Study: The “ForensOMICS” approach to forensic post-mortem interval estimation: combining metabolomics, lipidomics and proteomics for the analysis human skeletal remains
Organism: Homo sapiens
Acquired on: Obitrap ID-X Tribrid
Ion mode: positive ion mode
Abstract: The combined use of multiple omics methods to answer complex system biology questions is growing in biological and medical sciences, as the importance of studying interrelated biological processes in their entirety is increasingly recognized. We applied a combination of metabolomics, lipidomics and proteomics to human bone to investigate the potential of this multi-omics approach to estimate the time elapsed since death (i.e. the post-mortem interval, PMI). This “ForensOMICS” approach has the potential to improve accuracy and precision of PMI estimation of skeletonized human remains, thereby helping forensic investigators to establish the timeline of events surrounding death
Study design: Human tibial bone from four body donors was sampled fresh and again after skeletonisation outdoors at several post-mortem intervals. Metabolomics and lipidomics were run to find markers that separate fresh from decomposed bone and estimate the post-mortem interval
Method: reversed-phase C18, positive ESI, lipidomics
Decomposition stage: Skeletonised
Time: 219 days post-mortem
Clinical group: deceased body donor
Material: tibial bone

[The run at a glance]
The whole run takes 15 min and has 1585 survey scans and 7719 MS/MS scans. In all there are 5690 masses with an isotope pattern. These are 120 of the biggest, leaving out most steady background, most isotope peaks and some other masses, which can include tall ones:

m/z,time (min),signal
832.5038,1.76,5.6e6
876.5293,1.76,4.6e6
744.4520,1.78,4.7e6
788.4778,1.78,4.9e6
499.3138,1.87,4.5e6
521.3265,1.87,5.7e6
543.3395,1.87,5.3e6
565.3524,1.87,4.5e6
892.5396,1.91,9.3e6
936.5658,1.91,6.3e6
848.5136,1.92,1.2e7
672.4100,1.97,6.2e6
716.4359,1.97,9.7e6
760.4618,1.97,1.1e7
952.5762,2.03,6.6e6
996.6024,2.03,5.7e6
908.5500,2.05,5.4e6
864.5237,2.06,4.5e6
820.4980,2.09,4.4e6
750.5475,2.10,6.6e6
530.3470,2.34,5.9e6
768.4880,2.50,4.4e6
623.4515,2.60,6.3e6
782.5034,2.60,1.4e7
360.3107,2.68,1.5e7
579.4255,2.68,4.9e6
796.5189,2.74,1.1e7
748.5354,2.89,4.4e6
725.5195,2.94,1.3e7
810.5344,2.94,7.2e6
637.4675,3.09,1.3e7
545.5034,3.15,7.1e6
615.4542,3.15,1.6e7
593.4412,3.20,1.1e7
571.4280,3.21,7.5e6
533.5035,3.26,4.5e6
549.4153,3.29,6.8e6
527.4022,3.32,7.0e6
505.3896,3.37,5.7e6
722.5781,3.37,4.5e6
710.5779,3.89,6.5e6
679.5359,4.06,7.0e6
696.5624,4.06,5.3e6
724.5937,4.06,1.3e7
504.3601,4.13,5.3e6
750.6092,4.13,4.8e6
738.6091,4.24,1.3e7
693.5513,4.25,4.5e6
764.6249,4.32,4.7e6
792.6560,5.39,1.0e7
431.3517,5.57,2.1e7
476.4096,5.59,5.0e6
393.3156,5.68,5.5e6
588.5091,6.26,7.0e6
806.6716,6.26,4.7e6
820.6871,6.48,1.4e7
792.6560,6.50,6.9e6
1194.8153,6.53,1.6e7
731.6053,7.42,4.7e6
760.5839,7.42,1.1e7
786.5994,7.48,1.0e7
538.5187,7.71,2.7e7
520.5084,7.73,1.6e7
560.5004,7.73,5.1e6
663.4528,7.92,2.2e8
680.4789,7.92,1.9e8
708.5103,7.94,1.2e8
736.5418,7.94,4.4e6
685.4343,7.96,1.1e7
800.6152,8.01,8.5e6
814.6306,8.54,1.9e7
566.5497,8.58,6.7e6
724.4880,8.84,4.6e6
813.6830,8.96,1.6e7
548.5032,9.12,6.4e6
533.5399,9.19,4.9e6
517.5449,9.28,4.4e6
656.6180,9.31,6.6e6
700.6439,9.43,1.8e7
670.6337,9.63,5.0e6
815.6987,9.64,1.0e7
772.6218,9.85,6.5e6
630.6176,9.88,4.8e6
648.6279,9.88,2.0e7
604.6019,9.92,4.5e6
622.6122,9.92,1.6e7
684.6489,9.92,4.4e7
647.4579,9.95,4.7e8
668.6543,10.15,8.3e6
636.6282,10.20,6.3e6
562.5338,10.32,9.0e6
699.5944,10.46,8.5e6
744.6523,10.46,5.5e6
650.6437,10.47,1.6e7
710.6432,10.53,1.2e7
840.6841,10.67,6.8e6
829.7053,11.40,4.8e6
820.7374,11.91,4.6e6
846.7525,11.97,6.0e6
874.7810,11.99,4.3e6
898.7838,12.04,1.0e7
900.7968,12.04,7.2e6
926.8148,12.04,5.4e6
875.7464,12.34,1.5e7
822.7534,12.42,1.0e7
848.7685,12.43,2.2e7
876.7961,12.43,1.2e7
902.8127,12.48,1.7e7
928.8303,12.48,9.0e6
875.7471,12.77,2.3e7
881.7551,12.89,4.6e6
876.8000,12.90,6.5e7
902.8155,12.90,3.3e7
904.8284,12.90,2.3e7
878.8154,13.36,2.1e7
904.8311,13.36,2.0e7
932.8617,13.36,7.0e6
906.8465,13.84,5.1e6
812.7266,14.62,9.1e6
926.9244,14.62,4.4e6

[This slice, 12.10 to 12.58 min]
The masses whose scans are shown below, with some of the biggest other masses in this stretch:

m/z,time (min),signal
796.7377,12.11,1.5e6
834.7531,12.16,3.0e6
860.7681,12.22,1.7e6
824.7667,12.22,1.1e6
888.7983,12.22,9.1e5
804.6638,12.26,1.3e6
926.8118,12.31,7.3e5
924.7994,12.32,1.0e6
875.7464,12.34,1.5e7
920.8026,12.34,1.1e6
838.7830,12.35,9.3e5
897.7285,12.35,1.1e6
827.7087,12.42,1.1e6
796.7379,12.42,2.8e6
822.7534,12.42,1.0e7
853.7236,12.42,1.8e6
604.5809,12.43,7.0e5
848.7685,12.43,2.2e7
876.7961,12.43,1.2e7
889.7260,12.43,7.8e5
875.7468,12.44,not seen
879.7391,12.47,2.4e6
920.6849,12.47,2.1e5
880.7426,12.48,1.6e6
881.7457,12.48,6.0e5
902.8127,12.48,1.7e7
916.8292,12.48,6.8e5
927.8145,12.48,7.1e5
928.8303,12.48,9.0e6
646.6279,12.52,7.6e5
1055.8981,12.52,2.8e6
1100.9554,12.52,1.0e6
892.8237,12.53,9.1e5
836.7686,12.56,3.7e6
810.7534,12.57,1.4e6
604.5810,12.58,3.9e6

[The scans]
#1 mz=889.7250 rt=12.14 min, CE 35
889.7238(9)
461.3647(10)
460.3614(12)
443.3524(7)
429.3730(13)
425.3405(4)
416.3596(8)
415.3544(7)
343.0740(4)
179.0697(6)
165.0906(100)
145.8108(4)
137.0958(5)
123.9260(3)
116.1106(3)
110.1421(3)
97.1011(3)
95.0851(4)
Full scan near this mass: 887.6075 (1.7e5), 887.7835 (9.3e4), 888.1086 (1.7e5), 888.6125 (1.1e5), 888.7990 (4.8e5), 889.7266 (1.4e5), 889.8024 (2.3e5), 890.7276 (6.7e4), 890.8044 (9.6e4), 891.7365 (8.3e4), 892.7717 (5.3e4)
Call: Ion formula probably C56H98NaO6+. The spectrum may be mixed.
Annotated peaks:
- 95.0851 = C7H11+
- 137.0958 = C9H13O+
- 165.0906 = C10H13O2+
- 179.0697 = C10H11O3+
- 425.3405 = C29H45O2+
- 889.7238 = C56H98NaO6+ precursor

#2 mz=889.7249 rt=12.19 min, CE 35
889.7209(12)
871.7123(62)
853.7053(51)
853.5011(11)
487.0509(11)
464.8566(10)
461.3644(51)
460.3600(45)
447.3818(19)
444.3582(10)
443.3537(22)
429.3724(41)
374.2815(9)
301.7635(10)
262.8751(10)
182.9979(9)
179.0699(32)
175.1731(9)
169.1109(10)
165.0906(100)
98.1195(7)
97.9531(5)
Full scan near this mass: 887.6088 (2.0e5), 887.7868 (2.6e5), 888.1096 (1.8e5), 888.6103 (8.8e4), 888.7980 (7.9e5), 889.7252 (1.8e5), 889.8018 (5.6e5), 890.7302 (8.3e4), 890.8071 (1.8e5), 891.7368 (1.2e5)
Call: Ion formula probably C56H98NaO6+. This ion alone may not settle the call. Estimated probability 0.89. The spectrum may be mixed.
Annotated peaks:
- 165.0906 = C10H13O2+
- 179.0699 = C10H11O3+
- 429.3724 = C29H49O2+
- 447.3818 = C29H51O3+
- 871.7123 = C56H96NaO5+ (H2O lost)
- 889.7209 = C56H98NaO6+ precursor

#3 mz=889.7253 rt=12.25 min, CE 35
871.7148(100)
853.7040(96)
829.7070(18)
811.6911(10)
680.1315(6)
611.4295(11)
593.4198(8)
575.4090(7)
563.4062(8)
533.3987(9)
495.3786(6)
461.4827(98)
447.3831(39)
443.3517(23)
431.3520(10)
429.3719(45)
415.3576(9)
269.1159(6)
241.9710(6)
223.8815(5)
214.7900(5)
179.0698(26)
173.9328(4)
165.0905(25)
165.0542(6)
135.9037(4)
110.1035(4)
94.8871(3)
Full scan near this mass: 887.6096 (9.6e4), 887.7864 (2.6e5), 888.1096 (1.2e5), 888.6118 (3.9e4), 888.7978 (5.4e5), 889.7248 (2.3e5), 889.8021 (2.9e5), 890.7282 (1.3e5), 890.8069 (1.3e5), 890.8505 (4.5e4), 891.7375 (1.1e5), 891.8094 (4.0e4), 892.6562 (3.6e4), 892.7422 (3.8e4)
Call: Ion formula probably C56H98NaO6+. The spectrum may be mixed.
Annotated peaks:
- 165.0542 = C9H9O3+
- 165.0905 = C10H13O2+
- 179.0698 = C10H11O3+
- 269.1159 = C17H17O3+
- 429.3719 = C29H49O2+
- 431.3520 = C28H47O3+
- 443.3517 = C29H47O3+
- 447.3831 = C29H51O3+
- 495.3786 = C31H52NaO3+
- 563.4062 = C35H56NaO4+
- 829.7070 = C56H93O4+
- 871.7148 = C56H96NaO5+ (H2O lost)

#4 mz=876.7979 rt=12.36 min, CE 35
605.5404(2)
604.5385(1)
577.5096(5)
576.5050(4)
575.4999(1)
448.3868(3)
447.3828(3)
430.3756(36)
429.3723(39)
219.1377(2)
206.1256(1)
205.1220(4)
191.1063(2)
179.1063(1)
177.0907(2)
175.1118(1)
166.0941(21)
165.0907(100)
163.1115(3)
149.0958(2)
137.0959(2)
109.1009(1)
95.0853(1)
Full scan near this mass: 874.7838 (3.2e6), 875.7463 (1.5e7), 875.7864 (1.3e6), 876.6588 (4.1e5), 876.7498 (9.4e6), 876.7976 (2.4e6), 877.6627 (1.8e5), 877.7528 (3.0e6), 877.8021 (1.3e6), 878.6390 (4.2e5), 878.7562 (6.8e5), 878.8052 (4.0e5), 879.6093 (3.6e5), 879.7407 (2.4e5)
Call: Ion formula probably C55H106NO6+. The spectrum may be mixed.
Annotated peaks:
- 165.0907 = C10H13O2+
- 205.1220 = C13H17O2+
- 429.3723 = C29H49O2+

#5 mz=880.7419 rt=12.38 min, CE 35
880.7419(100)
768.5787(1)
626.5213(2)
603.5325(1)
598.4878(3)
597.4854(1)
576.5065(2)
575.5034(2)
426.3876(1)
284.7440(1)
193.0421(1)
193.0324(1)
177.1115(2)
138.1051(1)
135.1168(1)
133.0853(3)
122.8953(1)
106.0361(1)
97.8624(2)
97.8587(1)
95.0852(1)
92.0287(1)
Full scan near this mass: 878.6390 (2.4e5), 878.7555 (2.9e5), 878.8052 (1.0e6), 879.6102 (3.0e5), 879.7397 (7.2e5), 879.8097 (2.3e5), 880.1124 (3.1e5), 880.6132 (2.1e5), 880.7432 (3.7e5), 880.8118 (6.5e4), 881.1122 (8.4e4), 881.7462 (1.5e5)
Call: Ion formula probably C55H100NaO6+. Estimated probability 0.86. Class: Glycerolipids. What was isolated is the M+1 isotope of that ion. The spectrum may be mixed.

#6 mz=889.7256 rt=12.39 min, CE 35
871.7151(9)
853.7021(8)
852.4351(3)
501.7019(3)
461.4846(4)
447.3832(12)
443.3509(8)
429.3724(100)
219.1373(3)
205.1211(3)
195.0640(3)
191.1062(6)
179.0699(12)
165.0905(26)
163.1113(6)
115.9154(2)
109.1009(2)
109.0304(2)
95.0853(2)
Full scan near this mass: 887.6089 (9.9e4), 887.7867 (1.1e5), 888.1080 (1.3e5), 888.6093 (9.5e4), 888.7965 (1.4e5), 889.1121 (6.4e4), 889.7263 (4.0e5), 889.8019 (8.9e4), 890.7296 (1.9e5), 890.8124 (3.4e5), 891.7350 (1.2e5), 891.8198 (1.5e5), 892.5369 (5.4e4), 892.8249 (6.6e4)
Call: Ion formula probably C58H97O6+. Estimated probability 0.66.
Annotated peaks:
- 163.1113 = C11H15O+
- 165.0905 = C10H13O2+
- 179.0699 = C10H11O3+
- 191.1062 = C12H15O2+
- 429.3724 = C29H49O2+
- 443.3509 = C29H47O3+
- 447.3832 = C29H51O3+
- 853.7021 = C58H93O4+ (2 H2O lost)
- 871.7151 = C58H95O5+ (H2O lost)

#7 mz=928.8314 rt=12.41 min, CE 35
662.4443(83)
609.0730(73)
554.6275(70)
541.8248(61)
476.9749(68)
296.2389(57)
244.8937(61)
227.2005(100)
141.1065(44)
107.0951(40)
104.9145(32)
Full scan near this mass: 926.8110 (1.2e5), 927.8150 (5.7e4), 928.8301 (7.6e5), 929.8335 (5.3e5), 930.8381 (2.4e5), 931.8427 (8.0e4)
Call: Likely formula C59H106O6 ([M+NH4]+, ion C59H110NO6+). Much of the strong signal is not assigned to this ion.

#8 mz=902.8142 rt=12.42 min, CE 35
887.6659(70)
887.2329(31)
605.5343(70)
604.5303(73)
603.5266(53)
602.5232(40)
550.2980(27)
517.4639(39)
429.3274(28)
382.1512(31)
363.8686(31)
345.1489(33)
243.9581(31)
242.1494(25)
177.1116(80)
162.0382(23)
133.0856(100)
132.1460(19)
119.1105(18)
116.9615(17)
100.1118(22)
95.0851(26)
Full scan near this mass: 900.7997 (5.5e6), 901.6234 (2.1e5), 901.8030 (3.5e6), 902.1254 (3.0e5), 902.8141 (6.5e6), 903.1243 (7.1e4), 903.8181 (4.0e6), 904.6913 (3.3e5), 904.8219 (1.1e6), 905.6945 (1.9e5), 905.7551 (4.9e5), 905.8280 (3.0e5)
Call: The ion is C57H108NO6+.

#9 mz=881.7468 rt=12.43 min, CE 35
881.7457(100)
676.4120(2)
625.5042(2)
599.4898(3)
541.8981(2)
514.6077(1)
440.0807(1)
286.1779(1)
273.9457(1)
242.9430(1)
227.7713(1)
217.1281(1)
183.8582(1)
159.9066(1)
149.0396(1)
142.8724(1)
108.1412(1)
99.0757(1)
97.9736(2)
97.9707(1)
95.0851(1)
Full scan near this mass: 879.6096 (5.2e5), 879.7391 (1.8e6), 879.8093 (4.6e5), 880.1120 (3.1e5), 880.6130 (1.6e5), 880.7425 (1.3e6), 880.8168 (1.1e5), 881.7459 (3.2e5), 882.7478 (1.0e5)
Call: Ion formula probably C55H100NaO6+. What was isolated is the M+2 isotope of that ion.

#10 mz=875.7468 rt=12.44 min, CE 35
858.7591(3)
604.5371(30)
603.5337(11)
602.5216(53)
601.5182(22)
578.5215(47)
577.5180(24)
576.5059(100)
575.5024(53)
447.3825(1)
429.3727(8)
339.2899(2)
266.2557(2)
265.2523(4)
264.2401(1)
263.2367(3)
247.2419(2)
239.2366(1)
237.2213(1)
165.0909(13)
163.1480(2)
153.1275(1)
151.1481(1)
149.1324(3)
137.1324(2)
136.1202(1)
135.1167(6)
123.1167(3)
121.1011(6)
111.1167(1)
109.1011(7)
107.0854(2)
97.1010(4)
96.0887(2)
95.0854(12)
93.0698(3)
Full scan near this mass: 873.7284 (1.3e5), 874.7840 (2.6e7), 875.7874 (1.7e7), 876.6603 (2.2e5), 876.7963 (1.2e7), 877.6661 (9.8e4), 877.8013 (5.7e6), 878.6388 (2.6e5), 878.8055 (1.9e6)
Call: By mass alone: 165.0909 C10H13O2+, 135.1167 C10H15+, 121.1011 C9H13+, 109.1011 C8H13+, 95.0854 C7H11+.

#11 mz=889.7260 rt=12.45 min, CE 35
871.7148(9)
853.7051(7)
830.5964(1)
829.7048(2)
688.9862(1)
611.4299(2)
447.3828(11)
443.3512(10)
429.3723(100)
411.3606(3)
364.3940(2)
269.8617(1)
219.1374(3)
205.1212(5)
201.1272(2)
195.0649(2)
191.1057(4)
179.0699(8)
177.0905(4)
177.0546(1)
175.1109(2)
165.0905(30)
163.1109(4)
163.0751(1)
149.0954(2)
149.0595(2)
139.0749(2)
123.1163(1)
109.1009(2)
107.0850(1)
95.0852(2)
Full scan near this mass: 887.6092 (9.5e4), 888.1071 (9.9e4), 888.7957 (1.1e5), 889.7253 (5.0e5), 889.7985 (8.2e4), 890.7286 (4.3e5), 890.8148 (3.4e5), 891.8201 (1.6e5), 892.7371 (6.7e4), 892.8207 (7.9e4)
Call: Ion formula probably C58H97O6+. Estimated probability 0.66.
Annotated peaks:
- 163.1109 = C11H15O+
- 165.0905 = C10H13O2+
- 177.0905 = C11H13O2+
- 179.0699 = C10H11O3+
- 205.1212 = C13H17O2+
- 429.3723 = C29H49O2+
- 443.3512 = C29H47O3+
- 447.3828 = C29H51O3+
- 853.7051 = C58H93O4+ (2 H2O lost)
- 871.7148 = C58H95O5+ (H2O lost)

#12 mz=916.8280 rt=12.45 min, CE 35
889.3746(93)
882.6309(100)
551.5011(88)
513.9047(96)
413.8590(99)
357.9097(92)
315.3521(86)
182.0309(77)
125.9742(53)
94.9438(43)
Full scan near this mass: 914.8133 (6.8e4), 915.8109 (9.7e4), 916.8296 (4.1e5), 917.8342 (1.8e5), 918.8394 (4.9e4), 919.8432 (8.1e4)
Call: Ion formula probably C58H110NO6+. A better scan would help confirm this. Much of the strong signal is not assigned to this ion.

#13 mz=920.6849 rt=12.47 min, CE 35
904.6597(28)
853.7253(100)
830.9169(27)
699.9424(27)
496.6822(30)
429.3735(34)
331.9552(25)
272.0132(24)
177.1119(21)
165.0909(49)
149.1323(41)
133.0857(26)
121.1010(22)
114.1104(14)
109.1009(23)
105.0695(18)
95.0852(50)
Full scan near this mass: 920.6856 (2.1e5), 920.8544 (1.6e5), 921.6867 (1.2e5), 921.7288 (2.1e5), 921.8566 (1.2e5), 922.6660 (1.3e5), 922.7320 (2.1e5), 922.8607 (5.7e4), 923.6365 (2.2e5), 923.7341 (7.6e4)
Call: By mass alone: 165.0909 C10H13O2+, 149.1323 C11H17+, 121.1010 C9H13+, 109.1009 C8H13+, 105.0695 C8H9+, 95.0852 C7H11+.

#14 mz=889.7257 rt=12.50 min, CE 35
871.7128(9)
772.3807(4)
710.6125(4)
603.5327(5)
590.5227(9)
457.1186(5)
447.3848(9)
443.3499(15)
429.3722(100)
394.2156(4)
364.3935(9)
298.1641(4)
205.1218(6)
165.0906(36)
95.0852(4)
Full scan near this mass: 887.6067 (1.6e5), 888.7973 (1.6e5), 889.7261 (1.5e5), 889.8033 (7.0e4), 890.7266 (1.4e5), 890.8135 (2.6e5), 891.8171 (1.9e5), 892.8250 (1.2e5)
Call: Ion formula probably C58H97O6+. Estimated probability 0.66.
Annotated peaks:
- 95.0852 = C7H11+
- 165.0906 = C10H13O2+
- 205.1218 = C13H17O2+
- 429.3722 = C29H49O2+
- 443.3499 = C29H47O3+
- 603.5327 = C39H71O4+
- 871.7128 = C58H95O5+ (H2O lost)

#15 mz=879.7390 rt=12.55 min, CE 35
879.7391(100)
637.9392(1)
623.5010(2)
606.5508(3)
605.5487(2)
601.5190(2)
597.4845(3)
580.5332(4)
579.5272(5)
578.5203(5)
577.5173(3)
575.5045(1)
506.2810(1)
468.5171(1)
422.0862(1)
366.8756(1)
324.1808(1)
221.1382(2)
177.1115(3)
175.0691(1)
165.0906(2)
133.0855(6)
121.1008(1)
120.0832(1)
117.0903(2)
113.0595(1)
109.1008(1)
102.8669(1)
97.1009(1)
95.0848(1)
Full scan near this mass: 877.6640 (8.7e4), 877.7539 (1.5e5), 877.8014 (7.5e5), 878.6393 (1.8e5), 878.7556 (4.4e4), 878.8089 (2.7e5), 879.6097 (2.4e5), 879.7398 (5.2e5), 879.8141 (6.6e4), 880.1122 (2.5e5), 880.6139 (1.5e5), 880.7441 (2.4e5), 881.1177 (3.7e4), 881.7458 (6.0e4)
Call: Likely formula C55H100O6 ([M+Na]+, ion C55H100NaO6+). Estimated probability 0.91. Class: Glycerolipids. A better scan would help confirm this. The spectrum may be mixed.
Annotated peaks:
- 95.0848 = C7H11+
- 97.1009 = C7H13+
- 109.1008 = C8H13+
- 113.0595 = C6H9O2+
- 117.0903 = C6H13O2+
- 121.1008 = C9H13+
- 165.0906 = C10H13O2+
- 577.5173 = C37H69O4+
- 601.5190 = C39H69O4+
- 605.5487 = C39H73O4+
- 623.5010 = C39H68NaO4+
- 879.7391 = C55H100NaO6+ precursor

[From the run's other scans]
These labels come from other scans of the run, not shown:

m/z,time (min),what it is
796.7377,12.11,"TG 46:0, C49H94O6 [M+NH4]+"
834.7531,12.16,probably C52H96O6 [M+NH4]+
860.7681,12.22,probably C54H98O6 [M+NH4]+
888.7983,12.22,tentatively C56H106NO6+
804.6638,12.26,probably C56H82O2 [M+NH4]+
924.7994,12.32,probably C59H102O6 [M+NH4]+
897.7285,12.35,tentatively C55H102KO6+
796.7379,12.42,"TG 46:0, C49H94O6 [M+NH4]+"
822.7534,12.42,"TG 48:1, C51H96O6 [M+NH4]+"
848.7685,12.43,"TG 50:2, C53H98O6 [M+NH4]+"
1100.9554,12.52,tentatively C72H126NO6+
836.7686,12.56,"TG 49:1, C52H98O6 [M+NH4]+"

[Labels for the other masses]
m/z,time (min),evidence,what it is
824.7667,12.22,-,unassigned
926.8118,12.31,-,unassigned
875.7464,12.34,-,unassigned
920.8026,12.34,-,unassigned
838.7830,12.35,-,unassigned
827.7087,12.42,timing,probably [M+Na]+ of the molecule that gives 822.7534 (TG 48:1)
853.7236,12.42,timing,probably [M+Na]+ of the molecule that gives 848.7685 (TG 50:2)
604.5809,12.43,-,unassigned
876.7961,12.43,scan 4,tentatively C55H106NO6+ (the spectrum may be mixed)
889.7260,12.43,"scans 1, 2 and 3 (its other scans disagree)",tentatively C56H98NaO6+ (the spectrum may be mixed)
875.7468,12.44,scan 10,unassigned
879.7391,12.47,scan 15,probably C55H100O6 [M+Na]+ (the spectrum may be mixed)
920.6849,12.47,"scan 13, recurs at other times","unassigned (perhaps background, or a peak's tail)"
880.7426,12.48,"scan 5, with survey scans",probably an isotope peak of 879.7391
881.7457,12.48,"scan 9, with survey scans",probably an isotope peak of 879.7391
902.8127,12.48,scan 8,probably C57H108NO6+
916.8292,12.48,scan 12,tentatively C58H110NO6+ (the spectrum may be mixed)
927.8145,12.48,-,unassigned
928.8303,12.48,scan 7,probably C59H106O6 [M+NH4]+ (the spectrum may be mixed)
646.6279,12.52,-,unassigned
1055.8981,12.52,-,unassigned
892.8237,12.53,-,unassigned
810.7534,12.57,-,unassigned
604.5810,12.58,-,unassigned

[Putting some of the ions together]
- At 12.42 min, 2 masses probably come from one molecule, TG 48:1 (C51H96O6): 822.7534 [M+NH4]+ and 827.7087 [M+Na]+.
- At 12.43 min, 2 masses probably come from one molecule, TG 50:2 (C53H98O6): 848.7685 [M+NH4]+ and 853.7236 [M+Na]+.